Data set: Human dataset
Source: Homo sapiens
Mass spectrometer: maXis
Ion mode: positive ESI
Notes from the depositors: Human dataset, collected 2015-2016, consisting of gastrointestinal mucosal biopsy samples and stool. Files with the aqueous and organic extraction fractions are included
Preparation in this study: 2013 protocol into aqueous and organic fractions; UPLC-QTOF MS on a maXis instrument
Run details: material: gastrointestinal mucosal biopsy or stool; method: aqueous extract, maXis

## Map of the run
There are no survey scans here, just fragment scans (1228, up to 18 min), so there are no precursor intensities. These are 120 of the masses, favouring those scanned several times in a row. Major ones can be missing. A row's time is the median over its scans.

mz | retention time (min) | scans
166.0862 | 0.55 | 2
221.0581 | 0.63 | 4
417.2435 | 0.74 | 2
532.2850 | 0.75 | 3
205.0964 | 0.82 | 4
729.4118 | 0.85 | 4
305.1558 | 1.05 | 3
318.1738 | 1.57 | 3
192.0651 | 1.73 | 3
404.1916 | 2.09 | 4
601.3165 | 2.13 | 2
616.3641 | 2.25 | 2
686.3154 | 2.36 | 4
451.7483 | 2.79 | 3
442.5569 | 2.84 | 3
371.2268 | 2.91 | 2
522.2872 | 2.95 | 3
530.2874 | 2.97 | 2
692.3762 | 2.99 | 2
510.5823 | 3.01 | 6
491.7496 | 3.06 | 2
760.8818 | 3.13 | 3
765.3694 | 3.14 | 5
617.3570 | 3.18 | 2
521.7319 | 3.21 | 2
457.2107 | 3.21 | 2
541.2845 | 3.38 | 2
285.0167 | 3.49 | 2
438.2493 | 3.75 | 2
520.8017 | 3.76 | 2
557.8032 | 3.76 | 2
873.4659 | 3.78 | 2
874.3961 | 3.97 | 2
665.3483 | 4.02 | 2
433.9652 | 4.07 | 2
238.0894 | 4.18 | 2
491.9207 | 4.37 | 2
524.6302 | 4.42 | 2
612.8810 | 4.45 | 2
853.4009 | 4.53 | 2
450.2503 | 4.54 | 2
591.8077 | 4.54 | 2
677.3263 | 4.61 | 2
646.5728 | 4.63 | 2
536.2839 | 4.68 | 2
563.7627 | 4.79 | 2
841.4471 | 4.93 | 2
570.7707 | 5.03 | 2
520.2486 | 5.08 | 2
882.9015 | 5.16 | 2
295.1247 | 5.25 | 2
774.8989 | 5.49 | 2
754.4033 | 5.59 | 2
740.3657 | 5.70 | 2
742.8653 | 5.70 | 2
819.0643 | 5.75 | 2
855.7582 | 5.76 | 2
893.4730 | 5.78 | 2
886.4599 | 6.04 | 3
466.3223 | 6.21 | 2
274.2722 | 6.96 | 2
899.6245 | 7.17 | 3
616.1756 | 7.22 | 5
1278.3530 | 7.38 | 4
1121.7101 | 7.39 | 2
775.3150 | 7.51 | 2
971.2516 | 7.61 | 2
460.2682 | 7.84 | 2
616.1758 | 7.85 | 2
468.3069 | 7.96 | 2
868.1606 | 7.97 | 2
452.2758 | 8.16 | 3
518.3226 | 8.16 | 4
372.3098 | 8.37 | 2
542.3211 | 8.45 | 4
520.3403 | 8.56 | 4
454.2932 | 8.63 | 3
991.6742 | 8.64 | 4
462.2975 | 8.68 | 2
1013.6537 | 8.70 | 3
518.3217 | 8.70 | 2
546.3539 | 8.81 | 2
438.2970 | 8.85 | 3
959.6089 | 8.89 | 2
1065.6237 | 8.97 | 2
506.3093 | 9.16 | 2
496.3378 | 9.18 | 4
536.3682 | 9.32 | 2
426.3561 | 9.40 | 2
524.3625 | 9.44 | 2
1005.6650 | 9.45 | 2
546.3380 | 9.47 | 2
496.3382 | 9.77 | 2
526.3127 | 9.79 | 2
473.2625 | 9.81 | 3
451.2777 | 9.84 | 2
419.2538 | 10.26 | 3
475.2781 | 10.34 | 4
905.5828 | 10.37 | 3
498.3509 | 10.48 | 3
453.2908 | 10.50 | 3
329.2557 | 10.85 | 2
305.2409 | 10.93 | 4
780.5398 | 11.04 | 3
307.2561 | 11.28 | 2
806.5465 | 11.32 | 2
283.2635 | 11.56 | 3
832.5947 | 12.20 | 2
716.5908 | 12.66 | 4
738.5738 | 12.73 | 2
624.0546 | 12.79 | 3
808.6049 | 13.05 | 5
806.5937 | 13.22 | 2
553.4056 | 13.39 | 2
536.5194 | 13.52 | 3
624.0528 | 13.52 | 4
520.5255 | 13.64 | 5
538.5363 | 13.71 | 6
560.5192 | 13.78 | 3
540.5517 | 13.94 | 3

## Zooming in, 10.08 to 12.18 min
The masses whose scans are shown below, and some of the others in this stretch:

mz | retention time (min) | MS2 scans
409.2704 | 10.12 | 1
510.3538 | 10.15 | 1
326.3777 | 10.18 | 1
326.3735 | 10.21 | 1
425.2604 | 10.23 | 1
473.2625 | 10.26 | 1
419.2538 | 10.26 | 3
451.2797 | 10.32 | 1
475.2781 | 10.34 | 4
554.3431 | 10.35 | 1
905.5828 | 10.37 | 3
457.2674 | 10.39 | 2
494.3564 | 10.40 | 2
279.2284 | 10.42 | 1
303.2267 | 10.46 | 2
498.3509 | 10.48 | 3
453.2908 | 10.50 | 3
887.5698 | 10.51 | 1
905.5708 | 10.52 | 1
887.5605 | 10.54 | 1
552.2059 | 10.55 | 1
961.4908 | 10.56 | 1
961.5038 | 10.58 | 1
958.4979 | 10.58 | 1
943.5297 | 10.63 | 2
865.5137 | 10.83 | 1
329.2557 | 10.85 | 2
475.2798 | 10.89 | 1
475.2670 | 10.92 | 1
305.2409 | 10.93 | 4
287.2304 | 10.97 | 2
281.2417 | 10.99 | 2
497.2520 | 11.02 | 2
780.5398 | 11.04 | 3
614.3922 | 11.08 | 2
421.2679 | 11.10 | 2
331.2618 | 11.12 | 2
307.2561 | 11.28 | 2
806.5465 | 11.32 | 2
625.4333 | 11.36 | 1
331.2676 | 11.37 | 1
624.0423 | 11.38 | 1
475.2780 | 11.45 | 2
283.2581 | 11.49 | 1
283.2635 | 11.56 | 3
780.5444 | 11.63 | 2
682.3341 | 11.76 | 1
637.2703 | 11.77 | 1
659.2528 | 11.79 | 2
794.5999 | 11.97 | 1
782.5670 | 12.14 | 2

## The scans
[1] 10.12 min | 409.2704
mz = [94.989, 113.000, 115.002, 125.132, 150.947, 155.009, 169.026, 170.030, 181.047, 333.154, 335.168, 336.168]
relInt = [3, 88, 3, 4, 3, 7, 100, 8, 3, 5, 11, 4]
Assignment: Tentative formulas, best first: C20H42O6P+, score 0.34. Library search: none.

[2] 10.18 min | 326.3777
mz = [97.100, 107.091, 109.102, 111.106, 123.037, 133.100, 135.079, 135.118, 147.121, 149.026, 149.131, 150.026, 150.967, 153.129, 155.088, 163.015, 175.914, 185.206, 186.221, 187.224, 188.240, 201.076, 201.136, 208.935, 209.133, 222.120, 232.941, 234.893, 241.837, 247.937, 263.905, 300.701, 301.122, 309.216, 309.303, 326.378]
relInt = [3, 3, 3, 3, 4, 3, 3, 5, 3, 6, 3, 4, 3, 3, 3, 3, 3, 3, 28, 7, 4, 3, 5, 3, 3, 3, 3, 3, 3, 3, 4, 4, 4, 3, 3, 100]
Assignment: Tentatively Didecyl-dimethylammonium, CCCCCCCCCC[N+](C)(C)CCCCCCCCCC or a related isomer (C22H48N, [M]+).

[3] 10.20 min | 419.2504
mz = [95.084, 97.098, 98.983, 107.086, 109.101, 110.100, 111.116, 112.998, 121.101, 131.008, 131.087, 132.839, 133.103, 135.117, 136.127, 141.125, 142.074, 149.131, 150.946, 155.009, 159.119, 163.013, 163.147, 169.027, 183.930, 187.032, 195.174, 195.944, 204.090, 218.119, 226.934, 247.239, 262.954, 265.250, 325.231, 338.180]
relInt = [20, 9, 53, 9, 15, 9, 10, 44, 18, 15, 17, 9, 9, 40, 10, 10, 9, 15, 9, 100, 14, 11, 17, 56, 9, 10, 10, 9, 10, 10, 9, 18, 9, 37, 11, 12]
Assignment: Fragments with one fitting formula: 135.117 C10H15+, 121.101 C9H13+, 111.116 C8H15+, 109.101 C8H13+, 107.086 C8H11+. No confident formula. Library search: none.

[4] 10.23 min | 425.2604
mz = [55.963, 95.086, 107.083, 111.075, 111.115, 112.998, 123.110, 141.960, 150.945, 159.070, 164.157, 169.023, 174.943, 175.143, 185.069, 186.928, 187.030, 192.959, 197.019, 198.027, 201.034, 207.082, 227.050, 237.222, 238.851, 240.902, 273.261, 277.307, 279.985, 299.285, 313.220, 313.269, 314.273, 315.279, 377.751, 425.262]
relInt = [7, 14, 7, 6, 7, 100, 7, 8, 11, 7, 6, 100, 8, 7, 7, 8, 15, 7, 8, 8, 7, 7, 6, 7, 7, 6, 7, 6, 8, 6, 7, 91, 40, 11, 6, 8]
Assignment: Fragments with one fitting formula: 169.023 C6H5N2O4+, 95.086 C7H11+. No confident formula. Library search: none.

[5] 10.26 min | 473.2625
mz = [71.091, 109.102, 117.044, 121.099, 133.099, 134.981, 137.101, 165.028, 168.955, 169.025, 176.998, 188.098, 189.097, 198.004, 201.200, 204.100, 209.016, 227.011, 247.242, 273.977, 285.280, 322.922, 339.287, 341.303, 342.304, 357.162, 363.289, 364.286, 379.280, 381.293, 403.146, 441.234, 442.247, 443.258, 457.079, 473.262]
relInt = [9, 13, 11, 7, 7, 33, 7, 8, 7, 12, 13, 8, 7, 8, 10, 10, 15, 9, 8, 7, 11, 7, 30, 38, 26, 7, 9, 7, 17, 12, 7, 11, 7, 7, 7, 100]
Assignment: Ion C22H43NaO7P+, likely [M+Na]+ of C22H43O7P; structure open. (p = 0.89). Class: Glycerophospholipids. This scan alone may not settle the call.
Possible structures for C22H43O7P [M+Na]+ (probability): CCCCCCCCC=CCCCCCCCC(=O)OCC(O)COP(=O)(O)OC 0.45 | CCCCCCCCC=CCCCCCCCC(=O)OC(CO)COP(=O)(O)OC 0.05 | (2-methoxy-3-phosphonooxypropyl) (Z)-octadec-9-enoate, CCCCCCCCC=CCCCCCCCC(=O)OCC(COP(=O)(O)O)OC 0.03 | other 0.47
Assigned peaks: 109.102 = C8H13+ | 134.981 = CH5NaO4P+ | 165.028 = C3H11NaO4P+ | 247.242 = C18H31+ | 285.280 = C18H37O2+ | 341.303 = C21H41O3+ | 379.280 = C21H40NaO4+ | 473.262 = C22H43NaO7P+ (precursor)

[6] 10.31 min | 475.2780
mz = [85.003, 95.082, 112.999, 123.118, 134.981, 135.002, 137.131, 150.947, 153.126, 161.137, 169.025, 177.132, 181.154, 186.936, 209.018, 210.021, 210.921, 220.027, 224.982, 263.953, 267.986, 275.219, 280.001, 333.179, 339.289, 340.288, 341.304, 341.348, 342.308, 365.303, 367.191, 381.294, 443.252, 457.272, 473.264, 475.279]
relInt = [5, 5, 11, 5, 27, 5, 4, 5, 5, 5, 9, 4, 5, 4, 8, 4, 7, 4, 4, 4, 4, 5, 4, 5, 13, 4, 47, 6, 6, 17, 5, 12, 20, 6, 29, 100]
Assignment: Tentatively CCCCCCCCCCCCCCCCCC(=O)OCC(O)COP(=O)(O)OC or a related isomer (C22H45O7P, [M+Na]+). (p = 0.67). Class: Glycerophospholipids.
Assigned peaks: 134.981 = CH5NaO4P+ | 137.131 = C10H17+ | 153.126 = C10H17O+ | 209.018 = C4H11NaO6P+ | 333.179 = C14H31NaO5P+ | 341.304 = C21H41O3+ | 365.303 = C21H42NaO3+ | 443.252 = C21H41NaO6P+ | 475.279 = C22H45NaO7P+ (precursor)

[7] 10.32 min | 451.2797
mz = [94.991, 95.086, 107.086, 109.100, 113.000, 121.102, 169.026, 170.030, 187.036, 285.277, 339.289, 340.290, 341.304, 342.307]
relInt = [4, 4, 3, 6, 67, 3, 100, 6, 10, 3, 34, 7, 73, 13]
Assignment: Appears at about the same time as scan 5, and the two masses fit one molecule, C22H43O7P, as [M+Na]+ there and [M+H]+ here. Tentatively CCCCCCCCC=CCCCCCCCC(=O)OCC(O)COP(=O)(O)OC or a related isomer (C22H43O7P, [M+H]+). (p = 0.52). Class: Glycerophospholipids.
Assigned peaks: 109.100 = C8H13+ | 113.000 = CH6O4P+ | 169.026 = C4H10O5P+ | 187.036 = C4H12O6P+ | 339.289 = C21H39O3+ | 341.304 = C21H41O3+

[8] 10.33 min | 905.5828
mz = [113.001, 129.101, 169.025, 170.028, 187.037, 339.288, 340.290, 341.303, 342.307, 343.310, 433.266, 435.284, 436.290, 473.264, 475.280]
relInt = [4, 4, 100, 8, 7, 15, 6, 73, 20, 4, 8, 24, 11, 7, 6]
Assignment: Elutes with scan 6, and the two masses fit one molecule, C22H45O7P, as [M+Na]+ there and [2M+H]+ here. The ion is then C44H91O14P2+.
Assigned peaks: 169.025 = C4H10O5P+ | 187.037 = C4H12O6P+ | 339.288 = C21H39O3+ | 341.303 = C21H41O3+ | 435.284 = C22H44O6P+ | 473.264 = C24H42O7P+

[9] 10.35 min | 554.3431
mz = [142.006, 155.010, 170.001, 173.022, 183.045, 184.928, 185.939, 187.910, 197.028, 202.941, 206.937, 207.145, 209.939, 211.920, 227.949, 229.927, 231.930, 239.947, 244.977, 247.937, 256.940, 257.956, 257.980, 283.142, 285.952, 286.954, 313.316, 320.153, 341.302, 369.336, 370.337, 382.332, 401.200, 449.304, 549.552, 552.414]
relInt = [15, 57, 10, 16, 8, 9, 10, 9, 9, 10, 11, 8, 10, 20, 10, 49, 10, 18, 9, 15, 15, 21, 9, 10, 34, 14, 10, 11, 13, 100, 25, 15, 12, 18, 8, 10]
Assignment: Ion formula probably C26H53NO9P+.

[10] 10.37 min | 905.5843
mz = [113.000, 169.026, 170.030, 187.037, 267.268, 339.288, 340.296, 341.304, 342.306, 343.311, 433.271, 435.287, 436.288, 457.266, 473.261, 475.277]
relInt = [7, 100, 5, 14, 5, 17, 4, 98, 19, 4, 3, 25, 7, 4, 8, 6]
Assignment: Appears at about the same time as scan 6, and the two masses fit one molecule, C22H45O7P, as [M+Na]+ there and [2M+H]+ here. So this ion is probably C44H91O14P2+.
Assigned peaks: 113.000 = CH6O4P+ | 169.026 = C4H10O5P+ | 187.037 = C4H12O6P+ | 267.268 = C18H35O+ | 339.288 = C21H39O3+ | 341.304 = C21H41O3+

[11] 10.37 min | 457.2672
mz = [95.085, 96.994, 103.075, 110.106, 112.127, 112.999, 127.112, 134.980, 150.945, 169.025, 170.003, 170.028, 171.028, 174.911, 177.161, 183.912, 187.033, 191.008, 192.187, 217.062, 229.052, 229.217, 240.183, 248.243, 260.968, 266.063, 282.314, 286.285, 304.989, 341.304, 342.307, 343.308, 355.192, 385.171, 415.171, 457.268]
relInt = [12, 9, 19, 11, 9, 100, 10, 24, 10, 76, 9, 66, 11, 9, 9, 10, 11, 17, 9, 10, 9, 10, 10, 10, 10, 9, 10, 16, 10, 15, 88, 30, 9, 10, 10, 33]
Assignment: Ion formula probably C22H43NaO6P+. Another ion of the same compound would help confirm this.

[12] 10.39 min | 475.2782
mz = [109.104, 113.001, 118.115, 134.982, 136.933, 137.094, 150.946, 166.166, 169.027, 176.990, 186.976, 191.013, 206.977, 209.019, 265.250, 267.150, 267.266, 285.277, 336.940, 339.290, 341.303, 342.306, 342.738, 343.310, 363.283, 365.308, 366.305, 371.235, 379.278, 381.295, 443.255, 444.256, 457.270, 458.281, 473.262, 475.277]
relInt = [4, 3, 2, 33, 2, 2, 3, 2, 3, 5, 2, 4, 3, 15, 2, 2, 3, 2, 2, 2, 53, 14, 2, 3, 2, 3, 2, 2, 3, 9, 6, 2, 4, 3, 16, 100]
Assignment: Ion C22H45NaO7P+, likely [M+Na]+ of C22H45O7P; structure open. (p = 0.93). Class: Glycerophospholipids.
Possible structures for C22H45O7P [M+Na]+ (probability): CCCCCCCCCCCCCCCCCC(=O)OCC(O)COP(=O)(O)OC 0.50 | CCCCCCCCCCCCCCCCCC(=O)OC(CO)COP(=O)(O)OC (in silico) 0.04 | other 0.46
Assigned peaks: 134.982 = CH5NaO4P+ | 265.250 = C16H34NaO+ | 267.266 = C18H35O+ | 339.290 = C21H39O3+ | 341.303 = C21H41O3+ | 381.295 = C21H42NaO4+ | 443.255 = C21H41NaO6P+ | 457.270 = C22H43NaO6P+ | 475.277 = C22H45NaO7P+ (precursor)

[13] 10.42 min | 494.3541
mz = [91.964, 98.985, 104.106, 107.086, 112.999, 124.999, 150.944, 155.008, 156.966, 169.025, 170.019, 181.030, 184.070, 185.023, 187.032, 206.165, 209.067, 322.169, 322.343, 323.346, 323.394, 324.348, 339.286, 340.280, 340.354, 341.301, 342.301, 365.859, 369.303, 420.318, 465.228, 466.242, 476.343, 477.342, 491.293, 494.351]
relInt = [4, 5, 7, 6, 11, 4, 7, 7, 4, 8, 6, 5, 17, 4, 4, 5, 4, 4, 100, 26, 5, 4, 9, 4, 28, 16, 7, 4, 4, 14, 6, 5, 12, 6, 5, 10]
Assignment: Losses from the precursor: H2O to 476.343. Fragments with one fitting formula: 107.086 C8H11+, 104.106 C5H14NO+. No confident formula. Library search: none.

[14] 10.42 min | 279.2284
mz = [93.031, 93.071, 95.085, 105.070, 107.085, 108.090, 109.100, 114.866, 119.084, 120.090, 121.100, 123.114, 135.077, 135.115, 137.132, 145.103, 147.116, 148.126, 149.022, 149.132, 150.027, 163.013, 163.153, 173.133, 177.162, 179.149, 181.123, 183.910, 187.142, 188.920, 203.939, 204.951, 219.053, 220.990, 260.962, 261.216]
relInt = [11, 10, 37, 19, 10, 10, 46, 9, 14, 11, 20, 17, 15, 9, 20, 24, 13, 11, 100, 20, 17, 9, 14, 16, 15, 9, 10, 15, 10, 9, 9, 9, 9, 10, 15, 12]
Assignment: No confident formula. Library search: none.

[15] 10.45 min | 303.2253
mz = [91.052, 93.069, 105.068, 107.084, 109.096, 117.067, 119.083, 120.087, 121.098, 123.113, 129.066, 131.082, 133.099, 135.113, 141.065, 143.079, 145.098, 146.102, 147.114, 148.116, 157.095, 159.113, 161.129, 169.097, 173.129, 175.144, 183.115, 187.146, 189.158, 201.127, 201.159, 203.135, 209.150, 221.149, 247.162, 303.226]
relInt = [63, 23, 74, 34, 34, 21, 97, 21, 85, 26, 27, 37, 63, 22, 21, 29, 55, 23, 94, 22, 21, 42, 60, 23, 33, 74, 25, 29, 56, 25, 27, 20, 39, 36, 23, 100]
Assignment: Losses from the precursor: C4H8 to 247.162. No confident formula. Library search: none.

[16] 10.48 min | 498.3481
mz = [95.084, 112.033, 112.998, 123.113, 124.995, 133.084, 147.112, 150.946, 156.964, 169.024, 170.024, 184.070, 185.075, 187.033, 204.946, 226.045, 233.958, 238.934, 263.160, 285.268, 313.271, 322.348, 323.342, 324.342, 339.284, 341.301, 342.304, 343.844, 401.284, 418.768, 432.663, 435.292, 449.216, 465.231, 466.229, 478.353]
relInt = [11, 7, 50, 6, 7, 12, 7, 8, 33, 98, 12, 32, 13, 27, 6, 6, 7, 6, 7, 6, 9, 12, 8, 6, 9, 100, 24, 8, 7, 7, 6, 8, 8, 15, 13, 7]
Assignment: Fragments with one fitting formula: 169.024 C6H5N2O4+, 147.112 C6H15N2O2+. No confident formula. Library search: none.

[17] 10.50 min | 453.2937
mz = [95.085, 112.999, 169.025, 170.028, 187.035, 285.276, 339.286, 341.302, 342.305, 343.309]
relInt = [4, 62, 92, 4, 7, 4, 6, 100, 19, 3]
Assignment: Ion C22H46O7P+, likely [M+H]+ of C22H45O7P; structure open. (p = 0.99). Class: Glycerophospholipids.
Possible structures for C22H45O7P [M+H]+ (probability): CCCCCCCCCCCCCCCCCC(=O)OCC(O)COP(=O)(O)OC 0.53 | CCCCCCCCCCCCCCCCCC(=O)OC(CO)COP(=O)(O)OC (in silico) 0.03 | other 0.44
Assigned peaks: 112.999 = CH6O4P+ | 169.025 = C4H10O5P+ | 187.035 = C4H12O6P+ | 339.286 = C21H39O3+ | 341.302 = C21H41O3+

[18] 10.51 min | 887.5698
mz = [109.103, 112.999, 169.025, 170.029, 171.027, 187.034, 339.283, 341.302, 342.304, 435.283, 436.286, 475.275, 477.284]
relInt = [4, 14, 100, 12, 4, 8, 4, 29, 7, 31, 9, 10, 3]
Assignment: A weak lead: PI 38:4, C47H83O13P, [M+H]+. This scan alone may not settle the call. (p = 0.60).
Assigned peaks: 112.999 = CH6O4P+ | 169.025 = C4H10O5P+ | 341.302 = C21H41O3+

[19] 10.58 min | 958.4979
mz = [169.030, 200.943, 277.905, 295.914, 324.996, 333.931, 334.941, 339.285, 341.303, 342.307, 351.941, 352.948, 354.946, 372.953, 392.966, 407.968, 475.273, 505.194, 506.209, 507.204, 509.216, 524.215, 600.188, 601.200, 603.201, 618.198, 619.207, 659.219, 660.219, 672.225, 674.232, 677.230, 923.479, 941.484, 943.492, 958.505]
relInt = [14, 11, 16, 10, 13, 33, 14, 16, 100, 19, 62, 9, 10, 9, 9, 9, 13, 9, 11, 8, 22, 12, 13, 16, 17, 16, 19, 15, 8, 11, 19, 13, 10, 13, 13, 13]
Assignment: Ion formula probably C47H76NO19+. (p = 0.53).
Assigned peaks: 341.303 = C21H41O3+ | 407.968 = C11H6NO16+ | 475.273 = C20H43O12+ | 507.204 = C22H35O13+ | 509.216 = C29H33O8+ | 603.201 = C22H37NO18+• | 619.207 = C23H39O19+ | 659.219 = C29H39O17+ | 672.225 = C30H40O17+• | 674.232 = C29H40NO17+ | 677.230 = C29H41O18+ | 958.505 = C47H76NO19+ (precursor)

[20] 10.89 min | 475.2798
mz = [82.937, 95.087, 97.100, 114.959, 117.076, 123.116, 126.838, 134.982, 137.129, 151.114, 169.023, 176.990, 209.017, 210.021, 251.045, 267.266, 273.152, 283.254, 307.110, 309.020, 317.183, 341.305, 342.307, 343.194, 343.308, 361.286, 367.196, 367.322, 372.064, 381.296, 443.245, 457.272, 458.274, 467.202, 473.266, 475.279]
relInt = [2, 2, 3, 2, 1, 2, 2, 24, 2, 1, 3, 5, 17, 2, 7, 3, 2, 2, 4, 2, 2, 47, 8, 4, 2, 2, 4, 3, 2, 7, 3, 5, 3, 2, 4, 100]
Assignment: Ion C22H45NaO7P+, likely [M+Na]+ of C22H45O7P; structure open. (p = 0.92).
Possible structures for C22H45O7P [M+Na]+ (probability): CCCCCCCCCCCCCCCCCC(=O)OCC(O)COP(=O)(O)OC 0.50 | CCCCCCCCCCCCCCCCCC(=O)OC(CO)COP(=O)(O)OC (in silico) 0.04 | other 0.46
Assigned peaks: 123.116 = C9H15+ | 134.982 = CH5NaO4P+ | 209.017 = C4H11NaO6P+ | 267.266 = C18H35O+ | 341.305 = C21H41O3+ | 381.296 = C21H42NaO4+ | 475.279 = C22H45NaO7P+ (precursor)

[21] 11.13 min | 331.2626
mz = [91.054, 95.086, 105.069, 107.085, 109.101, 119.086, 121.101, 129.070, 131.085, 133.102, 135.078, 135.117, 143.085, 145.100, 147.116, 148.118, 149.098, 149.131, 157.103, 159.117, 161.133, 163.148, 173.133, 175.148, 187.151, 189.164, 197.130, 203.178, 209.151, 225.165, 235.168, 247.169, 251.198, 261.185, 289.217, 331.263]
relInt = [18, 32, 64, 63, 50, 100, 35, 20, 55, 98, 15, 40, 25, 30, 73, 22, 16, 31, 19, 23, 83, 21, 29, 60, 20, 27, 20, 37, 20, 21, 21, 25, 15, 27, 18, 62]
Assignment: Ion formula C22H35O2+; adduct and structure open. (p = 1.00).
Assigned peaks: 91.054 = C7H7+ | 95.086 = C7H11+ | 105.069 = C8H9+ | 107.085 = C8H11+ | 109.101 = C8H13+ | 119.086 = C9H11+ | 121.101 = C9H13+ | 129.070 = C10H9+ | 131.085 = C10H11+ | 135.117 = C10H15+ | 143.085 = C11H11+ | 145.100 = C11H13+ | 147.116 = C11H15+ | 159.117 = C12H15+ | 161.133 = C12H17+ | 163.148 = C12H19+ | 175.148 = C13H19+ | 189.164 = C14H21+ | 203.178 = C15H23+ | 235.168 = C15H23O2+ | 247.169 = C16H23O2+ | 261.185 = C17H25O2+ | 289.217 = C19H29O2+ | 331.263 = C22H35O2+ (precursor)

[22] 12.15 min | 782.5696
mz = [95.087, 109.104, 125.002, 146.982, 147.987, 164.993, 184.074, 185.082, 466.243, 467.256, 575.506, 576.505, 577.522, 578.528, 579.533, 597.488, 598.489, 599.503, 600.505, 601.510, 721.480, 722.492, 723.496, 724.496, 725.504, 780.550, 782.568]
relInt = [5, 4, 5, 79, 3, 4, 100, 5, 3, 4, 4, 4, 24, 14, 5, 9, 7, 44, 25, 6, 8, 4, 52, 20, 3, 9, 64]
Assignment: Ion formula C42H82NNaO8P+; adduct and structure open. (p = 1.00). Class: Glycerophospholipids.
Assigned peaks: 146.982 = C2H5NaO4P+ | 185.082 = C9H13O4+ | 598.489 = C33H70NNaO4P+ | 600.505 = C33H72NNaO4P+ | 723.496 = C39H73NaO8P+ | 782.568 = C42H82NNaO8P+ (precursor)

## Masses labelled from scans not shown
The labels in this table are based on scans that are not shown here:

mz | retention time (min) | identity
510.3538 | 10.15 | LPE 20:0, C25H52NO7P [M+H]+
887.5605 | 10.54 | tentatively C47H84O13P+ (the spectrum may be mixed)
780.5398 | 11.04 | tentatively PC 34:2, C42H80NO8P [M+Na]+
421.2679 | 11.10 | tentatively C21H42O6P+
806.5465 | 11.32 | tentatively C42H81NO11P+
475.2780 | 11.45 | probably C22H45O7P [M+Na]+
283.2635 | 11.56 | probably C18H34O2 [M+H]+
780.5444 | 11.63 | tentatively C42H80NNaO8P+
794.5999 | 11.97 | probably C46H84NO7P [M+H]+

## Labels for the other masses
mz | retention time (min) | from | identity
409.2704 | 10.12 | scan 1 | not assigned
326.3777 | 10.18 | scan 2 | tentatively Didecyl-dimethylammonium or an isomer, C22H48N [M]+, usually a lab contaminant
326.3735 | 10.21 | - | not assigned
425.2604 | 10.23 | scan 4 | not assigned
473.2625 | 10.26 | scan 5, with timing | probably [M+Na]+ of the molecule that gives 451.2797 (tentatively CCCCCCCCC=CCCCCCCCC(=O)OCC(O)COP(=O)(O)OC or an isomer)
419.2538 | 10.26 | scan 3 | not assigned
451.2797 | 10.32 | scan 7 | tentatively CCCCCCCCC=CCCCCCCCC(=O)OCC(O)COP(=O)(O)OC or an isomer, C22H43O7P [M+H]+
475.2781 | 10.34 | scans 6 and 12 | tentatively CCCCCCCCCCCCCCCCCC(=O)OCC(O)COP(=O)(O)OC or an isomer, C22H45O7P [M+Na]+
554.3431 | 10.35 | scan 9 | tentatively C26H53NO9P+
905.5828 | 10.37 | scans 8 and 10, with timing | probably [2M+H]+ of the molecule that gives 475.2781 (tentatively CCCCCCCCCCCCCCCCCC(=O)OCC(O)COP(=O)(O)OC or an isomer)
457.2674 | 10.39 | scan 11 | tentatively C22H43NaO6P+
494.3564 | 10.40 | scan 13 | not assigned
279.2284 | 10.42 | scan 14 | not assigned
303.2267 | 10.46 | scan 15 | not assigned
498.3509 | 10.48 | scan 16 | not assigned
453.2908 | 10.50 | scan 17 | probably C22H45O7P [M+H]+
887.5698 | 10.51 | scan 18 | tentatively PI 38:4, C47H83O13P [M+H]+
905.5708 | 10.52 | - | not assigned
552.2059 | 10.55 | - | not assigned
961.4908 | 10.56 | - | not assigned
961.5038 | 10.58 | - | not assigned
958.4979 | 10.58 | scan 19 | tentatively C47H76NO19+
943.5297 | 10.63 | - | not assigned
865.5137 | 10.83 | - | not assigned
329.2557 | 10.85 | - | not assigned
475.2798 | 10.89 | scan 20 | probably C22H45O7P [M+Na]+
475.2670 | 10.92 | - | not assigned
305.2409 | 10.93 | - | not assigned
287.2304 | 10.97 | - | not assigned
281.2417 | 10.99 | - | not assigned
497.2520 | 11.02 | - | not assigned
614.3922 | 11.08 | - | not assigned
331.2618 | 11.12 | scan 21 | C22H35O2+
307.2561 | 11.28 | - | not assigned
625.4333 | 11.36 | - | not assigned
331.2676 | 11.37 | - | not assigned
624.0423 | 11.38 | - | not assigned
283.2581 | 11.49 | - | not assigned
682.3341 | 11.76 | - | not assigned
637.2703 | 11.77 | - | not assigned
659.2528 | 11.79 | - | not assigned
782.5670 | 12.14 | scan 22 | C42H82NNaO8P+

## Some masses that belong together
- At 10.32 min, 2 masses probably come from one molecule, tentatively CCCCCCCCC=CCCCCCCCC(=O)OCC(O)COP(=O)(O)OC or an isomer (C22H43O7P): 451.2797 [M+H]+ and 473.2625 [M+Na]+.
- At 10.34 min, 2 masses probably come from one molecule, tentatively CCCCCCCCCCCCCCCCCC(=O)OCC(O)COP(=O)(O)OC or an isomer (C22H45O7P): 475.2781 [M+Na]+ and 905.5828 [2M+H]+.